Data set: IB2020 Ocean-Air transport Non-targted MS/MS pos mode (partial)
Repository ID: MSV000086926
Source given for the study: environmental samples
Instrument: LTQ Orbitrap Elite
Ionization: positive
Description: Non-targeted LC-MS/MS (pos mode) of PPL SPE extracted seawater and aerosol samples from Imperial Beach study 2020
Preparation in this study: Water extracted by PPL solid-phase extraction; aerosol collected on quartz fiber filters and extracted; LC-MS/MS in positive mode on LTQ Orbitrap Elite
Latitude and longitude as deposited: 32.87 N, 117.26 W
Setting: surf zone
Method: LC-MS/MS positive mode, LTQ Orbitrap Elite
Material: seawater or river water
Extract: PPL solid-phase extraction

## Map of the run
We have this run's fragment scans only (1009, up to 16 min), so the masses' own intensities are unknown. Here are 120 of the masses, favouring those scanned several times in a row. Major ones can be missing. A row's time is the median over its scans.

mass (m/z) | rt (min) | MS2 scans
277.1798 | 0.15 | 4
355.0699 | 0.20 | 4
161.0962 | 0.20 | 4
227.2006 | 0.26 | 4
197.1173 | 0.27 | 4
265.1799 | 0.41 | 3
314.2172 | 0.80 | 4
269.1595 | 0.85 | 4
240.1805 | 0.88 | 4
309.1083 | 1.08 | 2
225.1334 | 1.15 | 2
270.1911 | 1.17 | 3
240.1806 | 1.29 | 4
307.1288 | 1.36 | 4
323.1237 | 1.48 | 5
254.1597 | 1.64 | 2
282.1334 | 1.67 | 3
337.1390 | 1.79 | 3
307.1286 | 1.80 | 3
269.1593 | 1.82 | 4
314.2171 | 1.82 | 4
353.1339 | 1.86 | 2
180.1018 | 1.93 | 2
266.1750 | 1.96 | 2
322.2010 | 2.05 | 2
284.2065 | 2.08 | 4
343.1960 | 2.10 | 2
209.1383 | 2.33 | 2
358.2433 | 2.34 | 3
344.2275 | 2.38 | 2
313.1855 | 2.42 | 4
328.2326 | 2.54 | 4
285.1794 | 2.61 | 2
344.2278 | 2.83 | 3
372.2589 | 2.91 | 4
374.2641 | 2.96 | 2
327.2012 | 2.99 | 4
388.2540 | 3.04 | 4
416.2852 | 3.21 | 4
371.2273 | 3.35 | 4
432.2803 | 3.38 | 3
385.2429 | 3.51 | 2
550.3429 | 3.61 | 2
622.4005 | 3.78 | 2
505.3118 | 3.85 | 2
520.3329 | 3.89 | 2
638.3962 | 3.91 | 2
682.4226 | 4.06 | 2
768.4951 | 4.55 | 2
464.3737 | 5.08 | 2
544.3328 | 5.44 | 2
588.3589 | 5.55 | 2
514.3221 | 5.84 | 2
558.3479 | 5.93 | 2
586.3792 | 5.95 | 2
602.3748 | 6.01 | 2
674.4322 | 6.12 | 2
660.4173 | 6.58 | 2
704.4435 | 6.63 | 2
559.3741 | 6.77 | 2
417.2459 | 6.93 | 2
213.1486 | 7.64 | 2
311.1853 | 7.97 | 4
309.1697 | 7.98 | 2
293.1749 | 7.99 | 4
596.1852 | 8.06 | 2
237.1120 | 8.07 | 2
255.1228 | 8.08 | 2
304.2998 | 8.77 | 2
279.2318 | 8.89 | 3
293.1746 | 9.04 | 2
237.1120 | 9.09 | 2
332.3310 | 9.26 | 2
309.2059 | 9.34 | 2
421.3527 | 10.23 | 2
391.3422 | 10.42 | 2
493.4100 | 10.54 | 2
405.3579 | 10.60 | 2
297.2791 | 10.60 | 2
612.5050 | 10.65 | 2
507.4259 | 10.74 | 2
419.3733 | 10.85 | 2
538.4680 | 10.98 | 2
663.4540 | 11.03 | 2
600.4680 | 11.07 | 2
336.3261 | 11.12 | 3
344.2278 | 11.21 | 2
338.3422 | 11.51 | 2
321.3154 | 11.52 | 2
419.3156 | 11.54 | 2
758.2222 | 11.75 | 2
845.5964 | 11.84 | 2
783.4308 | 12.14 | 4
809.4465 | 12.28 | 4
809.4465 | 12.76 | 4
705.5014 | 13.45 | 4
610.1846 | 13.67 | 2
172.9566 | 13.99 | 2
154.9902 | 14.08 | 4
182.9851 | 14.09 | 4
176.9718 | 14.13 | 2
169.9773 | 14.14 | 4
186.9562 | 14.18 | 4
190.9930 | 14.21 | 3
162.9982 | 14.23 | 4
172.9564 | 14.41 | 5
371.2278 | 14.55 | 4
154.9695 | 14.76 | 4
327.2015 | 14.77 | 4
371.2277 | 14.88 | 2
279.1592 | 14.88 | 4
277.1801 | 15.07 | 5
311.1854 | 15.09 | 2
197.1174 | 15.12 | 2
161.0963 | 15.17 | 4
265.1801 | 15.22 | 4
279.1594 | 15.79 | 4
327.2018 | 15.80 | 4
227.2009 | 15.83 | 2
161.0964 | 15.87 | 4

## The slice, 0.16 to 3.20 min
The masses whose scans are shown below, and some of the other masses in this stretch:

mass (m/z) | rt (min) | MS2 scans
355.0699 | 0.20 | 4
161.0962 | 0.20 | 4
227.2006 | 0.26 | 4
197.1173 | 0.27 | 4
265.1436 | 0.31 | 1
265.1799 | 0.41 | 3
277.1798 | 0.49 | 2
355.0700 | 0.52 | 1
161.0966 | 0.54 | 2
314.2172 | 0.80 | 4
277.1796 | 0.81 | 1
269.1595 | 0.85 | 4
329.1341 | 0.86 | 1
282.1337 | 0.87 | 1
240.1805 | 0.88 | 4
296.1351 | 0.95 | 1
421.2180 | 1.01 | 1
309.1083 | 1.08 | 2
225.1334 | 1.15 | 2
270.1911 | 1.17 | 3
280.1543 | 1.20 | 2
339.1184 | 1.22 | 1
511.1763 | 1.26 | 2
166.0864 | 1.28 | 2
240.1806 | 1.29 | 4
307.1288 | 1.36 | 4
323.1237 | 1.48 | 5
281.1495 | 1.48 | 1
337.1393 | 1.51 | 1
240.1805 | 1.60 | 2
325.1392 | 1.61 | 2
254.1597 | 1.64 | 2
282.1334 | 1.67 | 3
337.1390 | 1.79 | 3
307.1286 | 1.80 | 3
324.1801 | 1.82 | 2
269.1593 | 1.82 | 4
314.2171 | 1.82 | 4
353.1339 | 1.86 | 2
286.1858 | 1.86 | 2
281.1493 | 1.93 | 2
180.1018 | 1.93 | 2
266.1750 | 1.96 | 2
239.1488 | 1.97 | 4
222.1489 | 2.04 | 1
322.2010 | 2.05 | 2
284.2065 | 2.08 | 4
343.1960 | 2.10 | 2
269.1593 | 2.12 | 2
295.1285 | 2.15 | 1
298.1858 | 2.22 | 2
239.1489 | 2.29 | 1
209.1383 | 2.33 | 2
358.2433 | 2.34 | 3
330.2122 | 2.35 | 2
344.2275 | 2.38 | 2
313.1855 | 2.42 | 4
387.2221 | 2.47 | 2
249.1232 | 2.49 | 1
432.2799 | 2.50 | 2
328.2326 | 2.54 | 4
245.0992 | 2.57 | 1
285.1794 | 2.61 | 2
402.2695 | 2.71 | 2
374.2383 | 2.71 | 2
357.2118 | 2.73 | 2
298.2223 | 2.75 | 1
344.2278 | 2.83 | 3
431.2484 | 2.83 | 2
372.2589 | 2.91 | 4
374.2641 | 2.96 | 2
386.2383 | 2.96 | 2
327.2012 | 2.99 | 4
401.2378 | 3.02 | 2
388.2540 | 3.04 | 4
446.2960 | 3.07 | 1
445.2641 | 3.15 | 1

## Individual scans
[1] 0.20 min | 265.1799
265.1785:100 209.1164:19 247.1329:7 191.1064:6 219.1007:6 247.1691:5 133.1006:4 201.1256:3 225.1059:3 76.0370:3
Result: Assigned ions: 247.1691 C16H23O2+, 209.1164 C12H17O3+, 201.1256 C14H17O+, 191.1064 C12H15O2+. The ion is C16H25O3+.
Chance of each structure for C16H24O3 [M+H]+:
CCOC(=O)C1=C(C)OC(C)(C)C2CCC(C)=CC12, p=13%
none of these, p=87%

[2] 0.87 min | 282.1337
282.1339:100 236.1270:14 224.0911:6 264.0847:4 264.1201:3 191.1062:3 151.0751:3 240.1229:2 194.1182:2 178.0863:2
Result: Precursor loses C2H2O to 240.1229, CH2O2 to 236.1270. Likely formula C14H19NO5 ([M+H]+, ion C14H20NO5+). A better scan would help confirm this.
Chance of each structure for C14H19NO5 [M+H]+:
CC(=O)CC(C)NC(Cc1ccc(O)c(O)c1)C(=O)O, p=15%
none of these, p=85%

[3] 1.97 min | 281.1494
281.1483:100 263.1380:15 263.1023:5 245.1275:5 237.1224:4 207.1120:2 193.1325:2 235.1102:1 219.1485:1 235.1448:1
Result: Precursor loses H2O to 263.1380, 2 H2O to 245.1275. The ion is C14H21N2O4+. A better scan would help confirm this.

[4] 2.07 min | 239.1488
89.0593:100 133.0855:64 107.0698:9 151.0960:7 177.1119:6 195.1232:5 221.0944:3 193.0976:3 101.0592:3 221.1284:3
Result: Fragments: 107.0698 C4H11O3+, 89.0593 C4H9O2+. [M+H]+ of C10H22O6, probably pentaethylene glycol, OCCOCCOCCOCCOCCO.
Chance of each structure for C10H22O6 [M+H]+:
pentaethylene glycol, OCCOCCOCCOCCOCCO, p=84%
none of these, p=16%

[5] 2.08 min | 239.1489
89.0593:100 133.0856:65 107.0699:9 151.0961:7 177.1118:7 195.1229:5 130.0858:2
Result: Assigned ions: 107.0699 C4H11O3+, 89.0593 C4H9O2+. [M+H]+ of C10H22O6, probably pentaethylene glycol, OCCOCCOCCOCCOCCO. Likely class: Organooxygen compounds.
Chance of each structure for C10H22O6 [M+H]+:
pentaethylene glycol, OCCOCCOCCOCCOCCO, p=84%
none of these, p=16%

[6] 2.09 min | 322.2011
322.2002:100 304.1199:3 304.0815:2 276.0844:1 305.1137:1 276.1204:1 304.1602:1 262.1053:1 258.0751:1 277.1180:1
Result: Tentative composition C18H28NO4+. The call may need more than this one scan.

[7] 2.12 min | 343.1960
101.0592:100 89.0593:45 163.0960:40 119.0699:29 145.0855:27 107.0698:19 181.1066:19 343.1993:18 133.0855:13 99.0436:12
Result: Assigned ions: 163.0960 C7H15O4+, 145.0855 C7H13O3+, 119.0699 C5H11O3+, 107.0698 C4H11O3+, 101.0592 C5H9O2+, 89.0593 C4H9O2+. Likely formula C14H30O9 ([M+H]+, ion C14H31O9+).

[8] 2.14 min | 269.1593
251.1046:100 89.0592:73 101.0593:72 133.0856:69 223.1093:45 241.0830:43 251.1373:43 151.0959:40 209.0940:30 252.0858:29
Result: Low-mass fragments fit 151.0959 C6H15O4+, 89.0592 C4H9O2+.

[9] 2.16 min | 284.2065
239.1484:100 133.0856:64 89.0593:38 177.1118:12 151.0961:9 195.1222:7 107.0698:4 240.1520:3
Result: Precursor loses C2H7N to 239.1484. Assigned product ions: 239.1484 C10H23O6+, 195.1222 C8H19O5+, 151.0961 C6H15O4+, 89.0593 C4H9O2+. Tentatively 3,6,9,12,15-Pentaoxaheptadecan-1-ol, CCOCCOCCOCCOCCOCCO (C12H26O6, [M+NH4]+). Likely class: Organooxygen compounds.
Chance of each structure for C12H26O6 [M+NH4]+:
3,6,9,12,15-Pentaoxaheptadecan-1-ol, CCOCCOCCOCCOCCOCCO, p=55%
none of these, p=45%

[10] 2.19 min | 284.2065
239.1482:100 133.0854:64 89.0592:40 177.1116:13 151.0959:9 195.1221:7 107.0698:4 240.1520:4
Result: Precursor loses C2H7N to 239.1482. Fragments: 239.1482 C10H23O6+, 89.0592 C4H9O2+. Tentatively 3,6,9,12,15-Pentaoxaheptadecan-1-ol, CCOCCOCCOCCOCCOCCO (C12H26O6, [M+NH4]+).
Chance of each structure for C12H26O6 [M+NH4]+:
3,6,9,12,15-Pentaoxaheptadecan-1-ol, CCOCCOCCOCCOCCOCCO, p=55%
none of these, p=45%

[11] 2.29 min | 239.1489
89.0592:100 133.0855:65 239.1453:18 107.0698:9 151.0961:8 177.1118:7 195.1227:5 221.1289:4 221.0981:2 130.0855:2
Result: Assigned ions: 195.1227 C8H19O5+, 177.1118 C8H17O4+, 151.0961 C6H15O4+, 107.0698 C4H11O3+, 89.0592 C4H9O2+. [M+H]+ of C10H22O6, probably pentaethylene glycol, OCCOCCOCCOCCOCCO.
Chance of each structure for C10H22O6 [M+H]+:
pentaethylene glycol, OCCOCCOCCOCCOCCO, p=84%
none of these, p=16%

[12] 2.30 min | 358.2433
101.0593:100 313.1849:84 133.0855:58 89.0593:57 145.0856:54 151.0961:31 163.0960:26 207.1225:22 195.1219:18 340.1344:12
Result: Precursor loses C2H7N to 313.1849. Assigned product ions: 313.1849 C13H29O8+, 101.0593 C5H9O2+, 89.0593 C4H9O2+. Likely formula C15H32O8 ([M+NH4]+, ion C15H36NO8+).

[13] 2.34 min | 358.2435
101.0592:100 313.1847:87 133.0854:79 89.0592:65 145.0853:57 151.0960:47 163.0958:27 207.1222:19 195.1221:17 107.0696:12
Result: Precursor loses C2H7N to 313.1847. Fragments: 313.1847 C13H29O8+, 101.0592 C5H9O2+. Likely formula C15H32O8 ([M+NH4]+, ion C15H36NO8+).

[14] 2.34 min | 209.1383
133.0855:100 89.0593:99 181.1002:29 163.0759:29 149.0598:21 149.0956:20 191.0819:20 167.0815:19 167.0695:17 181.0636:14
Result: Low-mass fragments fit 89.0593 C4H9O2+. Candidate ion formulas, none certain: C9H21O5+ 0.43.

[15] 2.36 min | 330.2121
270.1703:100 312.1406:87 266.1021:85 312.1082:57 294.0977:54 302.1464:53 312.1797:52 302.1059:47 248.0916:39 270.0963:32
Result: The ion is C13H32NO8+. This ion alone may not settle the call.

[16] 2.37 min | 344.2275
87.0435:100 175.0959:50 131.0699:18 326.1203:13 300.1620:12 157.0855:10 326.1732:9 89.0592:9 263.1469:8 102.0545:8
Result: Tentative composition C14H34NO8+.

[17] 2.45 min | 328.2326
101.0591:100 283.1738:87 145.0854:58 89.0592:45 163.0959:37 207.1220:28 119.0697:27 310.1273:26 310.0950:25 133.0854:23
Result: Precursor loses C2H7N to 283.1738. Assigned ions: 283.1738 C12H27O7+, 145.0854 C7H13O3+, 101.0591 C5H9O2+. Likely formula C14H30O7 ([M+NH4]+, ion C14H34NO7+).

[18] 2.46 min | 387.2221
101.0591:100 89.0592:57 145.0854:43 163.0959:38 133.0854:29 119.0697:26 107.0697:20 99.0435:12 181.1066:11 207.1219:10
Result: Assigned ions: 163.0959 C7H15O4+, 145.0854 C7H13O3+, 119.0697 C5H11O3+, 107.0697 C4H11O3+, 101.0591 C5H9O2+, 89.0592 C4H9O2+. Likely formula C16H34O10 ([M+H]+, ion C16H35O10+).
Chance of each structure for C16H34O10 [M+H]+:
OCCOCCOCC(O)COCCOCC(O)COCCOCCO (in silico), p=11%
OCCOCC(COCCOCC(COCCO)OCCO)OCCO, p=5%
none of these, p=84%

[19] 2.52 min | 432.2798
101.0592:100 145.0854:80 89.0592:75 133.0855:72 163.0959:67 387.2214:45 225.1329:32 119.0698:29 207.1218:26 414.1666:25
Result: Assigned product ions: 145.0854 C7H13O3+, 101.0592 C5H9O2+, 89.0592 C4H9O2+. Likely formula C18H38O10 ([M+NH4]+, ion C18H42NO10+). Likely class: Organooxygen compounds.

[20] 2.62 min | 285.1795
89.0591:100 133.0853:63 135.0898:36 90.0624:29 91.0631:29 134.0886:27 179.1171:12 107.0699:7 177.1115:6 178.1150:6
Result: Low-mass fragments fit 107.0699 C4H11O3+, 89.0591 C4H9O2+.

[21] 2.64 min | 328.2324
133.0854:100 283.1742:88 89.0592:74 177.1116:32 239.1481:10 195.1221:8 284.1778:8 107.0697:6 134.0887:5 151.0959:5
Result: Precursor loses C2H7N to 283.1742. Fragments: 283.1742 C12H27O7+, 239.1481 C10H23O6+, 177.1116 C8H17O4+, 89.0592 C4H9O2+. Likely formula C14H30O7 ([M+NH4]+, ion C14H34NO7+). Likely class: Organooxygen compounds.
Chance of each structure for C14H30O7 [M+NH4]+:
CCOCCOCCOCCOCCOCCOCCO, p=61%
none of these, p=39%

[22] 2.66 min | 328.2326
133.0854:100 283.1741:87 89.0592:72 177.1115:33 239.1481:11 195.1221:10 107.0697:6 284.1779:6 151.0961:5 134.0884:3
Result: Precursor loses C2H7N to 283.1741. Peaks explained: 283.1741 C12H27O7+, 239.1481 C10H23O6+, 195.1221 C8H19O5+, 177.1115 C8H17O4+, 107.0697 C4H11O3+, 89.0592 C4H9O2+. Likely formula C14H30O7 ([M+NH4]+, ion C14H34NO7+).
Chance of each structure for C14H30O7 [M+NH4]+:
CCOCCOCCOCCOCCOCCOCCO, p=61%
none of these, p=39%

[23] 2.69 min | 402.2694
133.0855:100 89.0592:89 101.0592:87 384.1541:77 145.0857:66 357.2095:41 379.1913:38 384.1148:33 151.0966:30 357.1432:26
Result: Precursor loses C2H7N to 357.2095. Assigned ions: 145.0857 C7H13O3+, 101.0592 C5H9O2+, 89.0592 C4H9O2+. Tentative composition C17H40NO9+.

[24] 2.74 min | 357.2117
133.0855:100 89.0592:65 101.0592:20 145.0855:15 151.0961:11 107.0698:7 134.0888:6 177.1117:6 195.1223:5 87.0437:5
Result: Fragment formulas: 177.1117 C8H17O4+, 107.0698 C4H11O3+, 89.0592 C4H9O2+. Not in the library, but it fragments like Nonaethylene glycol (OCCOCCOCCOCCOCCOCCOCCOCCOCCO) offset by -58.0419 = -C3H6O. That gives C15H32O9 ([M+H]+). The scaffold is a hypothesis.

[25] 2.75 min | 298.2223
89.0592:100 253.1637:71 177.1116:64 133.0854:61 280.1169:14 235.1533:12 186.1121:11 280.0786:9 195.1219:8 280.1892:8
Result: Fragments: 253.1637 C11H25O6+, 235.1533 C11H23O5+, 195.1219 C8H19O5+, 89.0592 C4H9O2+. Likely formula C13H28O6 ([M+NH4]+, ion C13H32NO6+). Likely class: Organooxygen compounds.

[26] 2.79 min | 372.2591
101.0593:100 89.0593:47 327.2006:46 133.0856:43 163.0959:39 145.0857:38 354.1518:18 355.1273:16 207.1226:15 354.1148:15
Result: Precursor loses C2H7N to 327.2006. Assigned product ions: 327.2006 C14H31O8+, 163.0959 C7H15O4+, 101.0593 C5H9O2+, 89.0593 C4H9O2+. Likely formula C16H34O8 ([M+NH4]+, ion C16H38NO8+).

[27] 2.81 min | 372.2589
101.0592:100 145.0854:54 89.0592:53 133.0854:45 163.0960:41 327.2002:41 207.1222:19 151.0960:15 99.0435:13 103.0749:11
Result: Precursor loses C2H7N to 327.2002. Peaks explained: 145.0854 C7H13O3+, 101.0592 C5H9O2+. Likely formula C16H34O8 ([M+NH4]+, ion C16H38NO8+).

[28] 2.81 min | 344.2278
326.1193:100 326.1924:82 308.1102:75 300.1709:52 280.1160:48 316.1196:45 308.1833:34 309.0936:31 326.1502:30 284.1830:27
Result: The ion is C14H34NO8+. A better scan would help confirm this.

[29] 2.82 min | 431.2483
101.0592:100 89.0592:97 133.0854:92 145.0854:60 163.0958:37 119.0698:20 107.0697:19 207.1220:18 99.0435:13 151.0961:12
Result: Likely formula C18H38O11 ([M+H]+, ion C18H39O11+).

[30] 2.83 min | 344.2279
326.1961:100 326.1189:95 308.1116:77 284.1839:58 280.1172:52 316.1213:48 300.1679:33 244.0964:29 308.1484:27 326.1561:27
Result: Tentative composition C14H34NO8+. A better scan would help confirm this.

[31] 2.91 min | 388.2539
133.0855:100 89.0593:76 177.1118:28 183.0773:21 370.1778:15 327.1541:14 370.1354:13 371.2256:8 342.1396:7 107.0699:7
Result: Assigned ions: 371.2256 C16H35O9+, 177.1118 C8H17O4+, 107.0699 C4H11O3+, 89.0593 C4H9O2+. [M+NH4]+ of C16H34O9, probably Octaethylene glycol, OCCOCCOCCOCCOCCOCCOCCOCCO.
Chance of each structure for C16H34O9 [M+NH4]+:
Octaethylene glycol, OCCOCCOCCOCCOCCOCCOCCOCCO, p=81%
none of these, p=19%

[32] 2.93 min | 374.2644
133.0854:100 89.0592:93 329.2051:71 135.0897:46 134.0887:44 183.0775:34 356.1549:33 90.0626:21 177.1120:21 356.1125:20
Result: Precursor loses C2H7N to 329.2051. Low-mass fragments fit 89.0592 C4H9O2+. Candidate ion formulas, none certain: C18H36N3O5+ 0.10.

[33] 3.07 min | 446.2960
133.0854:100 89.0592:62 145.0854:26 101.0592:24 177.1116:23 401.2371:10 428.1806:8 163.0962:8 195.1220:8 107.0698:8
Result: Peaks explained: 177.1116 C8H17O4+, 145.0854 C7H13O3+, 101.0592 C5H9O2+, 89.0592 C4H9O2+. Likely formula C19H40O10 ([M+NH4]+, ion C19H44NO10+).

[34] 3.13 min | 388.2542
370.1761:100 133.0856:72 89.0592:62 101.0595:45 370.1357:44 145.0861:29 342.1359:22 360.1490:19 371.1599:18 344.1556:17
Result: Assigned ions: 145.0861 C7H13O3+, 101.0595 C5H9O2+, 89.0592 C4H9O2+. The ion is C16H38NO9+.

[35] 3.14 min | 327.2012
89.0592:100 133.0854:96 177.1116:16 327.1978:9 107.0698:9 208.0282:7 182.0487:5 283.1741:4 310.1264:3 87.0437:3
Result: Fragment formulas: 177.1116 C8H17O4+, 107.0698 C4H11O3+, 89.0592 C4H9O2+. [M+H]+ of C14H30O8; probably heptaethylene glycol, OCCOCCOCCOCCOCCOCCOCCO or a near isomer.
Chance of each structure for C14H30O8 [M+H]+:
heptaethylene glycol, OCCOCCOCCOCCOCCOCCOCCO, p=42%
none of these, p=58%

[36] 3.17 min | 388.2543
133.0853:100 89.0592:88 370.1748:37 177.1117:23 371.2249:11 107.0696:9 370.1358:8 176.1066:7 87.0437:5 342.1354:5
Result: Assigned ions: 177.1117 C8H17O4+, 89.0592 C4H9O2+. [M+NH4]+ of C16H34O9, probably Octaethylene glycol, OCCOCCOCCOCCOCCOCCOCCOCCO.
Chance of each structure for C16H34O9 [M+NH4]+:
Octaethylene glycol, OCCOCCOCCOCCOCCOCCOCCOCCO, p=84%
none of these, p=16%

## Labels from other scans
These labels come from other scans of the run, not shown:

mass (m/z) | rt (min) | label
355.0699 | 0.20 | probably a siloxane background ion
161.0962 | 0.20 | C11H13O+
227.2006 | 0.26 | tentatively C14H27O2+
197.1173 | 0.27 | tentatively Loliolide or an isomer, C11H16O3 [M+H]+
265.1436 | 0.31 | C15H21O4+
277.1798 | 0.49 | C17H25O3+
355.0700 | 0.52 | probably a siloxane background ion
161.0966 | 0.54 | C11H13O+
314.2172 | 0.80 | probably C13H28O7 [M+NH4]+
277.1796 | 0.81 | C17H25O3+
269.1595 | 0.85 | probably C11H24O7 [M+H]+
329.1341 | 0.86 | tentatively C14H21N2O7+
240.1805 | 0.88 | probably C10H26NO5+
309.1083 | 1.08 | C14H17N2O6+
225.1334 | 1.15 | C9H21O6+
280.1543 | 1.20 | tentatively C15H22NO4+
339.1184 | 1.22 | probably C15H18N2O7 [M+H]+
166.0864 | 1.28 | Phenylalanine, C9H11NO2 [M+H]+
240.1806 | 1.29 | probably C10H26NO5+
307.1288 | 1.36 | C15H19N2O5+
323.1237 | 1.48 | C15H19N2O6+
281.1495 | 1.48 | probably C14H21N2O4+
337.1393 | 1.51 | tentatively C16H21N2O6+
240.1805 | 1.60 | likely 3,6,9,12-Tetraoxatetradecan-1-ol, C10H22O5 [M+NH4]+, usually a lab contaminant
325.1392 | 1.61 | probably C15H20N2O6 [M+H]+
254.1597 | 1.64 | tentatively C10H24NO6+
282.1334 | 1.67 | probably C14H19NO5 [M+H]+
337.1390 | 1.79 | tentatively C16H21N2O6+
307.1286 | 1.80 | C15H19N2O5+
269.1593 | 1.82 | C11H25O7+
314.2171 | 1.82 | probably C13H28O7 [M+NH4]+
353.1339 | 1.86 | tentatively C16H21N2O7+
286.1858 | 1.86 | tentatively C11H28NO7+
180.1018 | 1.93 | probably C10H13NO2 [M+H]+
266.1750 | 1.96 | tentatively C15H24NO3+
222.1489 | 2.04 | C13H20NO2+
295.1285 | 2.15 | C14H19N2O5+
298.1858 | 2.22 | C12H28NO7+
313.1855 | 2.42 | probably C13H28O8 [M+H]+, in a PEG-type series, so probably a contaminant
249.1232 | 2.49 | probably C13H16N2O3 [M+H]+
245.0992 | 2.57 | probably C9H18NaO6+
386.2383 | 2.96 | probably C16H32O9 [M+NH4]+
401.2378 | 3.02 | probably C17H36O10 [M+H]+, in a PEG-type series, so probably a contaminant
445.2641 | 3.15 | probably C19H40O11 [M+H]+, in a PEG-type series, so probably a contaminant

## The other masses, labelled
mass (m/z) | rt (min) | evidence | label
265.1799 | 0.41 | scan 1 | C16H25O3+
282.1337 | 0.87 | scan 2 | probably C14H19NO5 [M+H]+
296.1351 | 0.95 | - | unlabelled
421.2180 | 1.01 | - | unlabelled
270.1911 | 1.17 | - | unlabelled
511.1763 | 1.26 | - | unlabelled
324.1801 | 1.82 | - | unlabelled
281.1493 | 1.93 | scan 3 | probably C14H21N2O4+
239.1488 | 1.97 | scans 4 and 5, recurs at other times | likely pentaethylene glycol, C10H22O6 [M+H]+, usually a lab contaminant (perhaps background, or a peak's tail)
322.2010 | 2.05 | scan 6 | tentatively C18H28NO4+
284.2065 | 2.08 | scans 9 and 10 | tentatively 3,6,9,12,15-Pentaoxaheptadecan-1-ol, C12H26O6 [M+NH4]+, usually a lab contaminant
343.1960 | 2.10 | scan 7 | probably C14H30O9 [M+H]+
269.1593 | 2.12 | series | probably an ethoxylated polymer, one of a series 44.026 Da apart in neutral mass
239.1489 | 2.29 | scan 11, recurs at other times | likely pentaethylene glycol, C10H22O6 [M+H]+, usually a lab contaminant (perhaps background, or a peak's tail)
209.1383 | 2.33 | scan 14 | unlabelled
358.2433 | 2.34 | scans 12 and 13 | probably C15H32O8 [M+NH4]+
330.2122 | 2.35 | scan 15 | probably C13H32NO8+
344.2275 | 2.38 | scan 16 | tentatively C14H34NO8+
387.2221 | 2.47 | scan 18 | probably C16H34O10 [M+H]+
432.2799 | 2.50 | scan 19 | probably C18H38O10 [M+NH4]+
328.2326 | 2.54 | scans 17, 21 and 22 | probably C14H30O7 [M+NH4]+, in a PEG-type series, so probably a contaminant
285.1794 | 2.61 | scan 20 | unlabelled
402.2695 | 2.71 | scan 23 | tentatively C17H40NO9+
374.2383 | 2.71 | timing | probably [M+NH4]+ of the molecule that gives 357.2118 (C15H32O9), in a PEG-type series, so probably a contaminant
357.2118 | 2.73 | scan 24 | probably C15H32O9 [M+H]+, in a PEG-type series, so probably a contaminant
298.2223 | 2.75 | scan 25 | probably C13H28O6 [M+NH4]+
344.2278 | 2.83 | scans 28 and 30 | probably C14H34NO8+
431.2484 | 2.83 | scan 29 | probably C18H38O11 [M+H]+
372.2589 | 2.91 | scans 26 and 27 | probably C16H34O8 [M+NH4]+, in a PEG-type series, so probably a contaminant
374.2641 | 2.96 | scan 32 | unlabelled
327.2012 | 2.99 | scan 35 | likely heptaethylene glycol or an isomer, C14H30O8 [M+H]+, usually a lab contaminant
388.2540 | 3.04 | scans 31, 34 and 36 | likely Octaethylene glycol, C16H34O9 [M+NH4]+, usually a lab contaminant
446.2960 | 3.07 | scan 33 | probably C19H40O10 [M+NH4]+

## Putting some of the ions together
- At 2.73 min, 2 masses probably come from one molecule, C15H32O9, in a PEG-type series, so probably a contaminant: 357.2118 [M+H]+ and 374.2383 [M+NH4]+.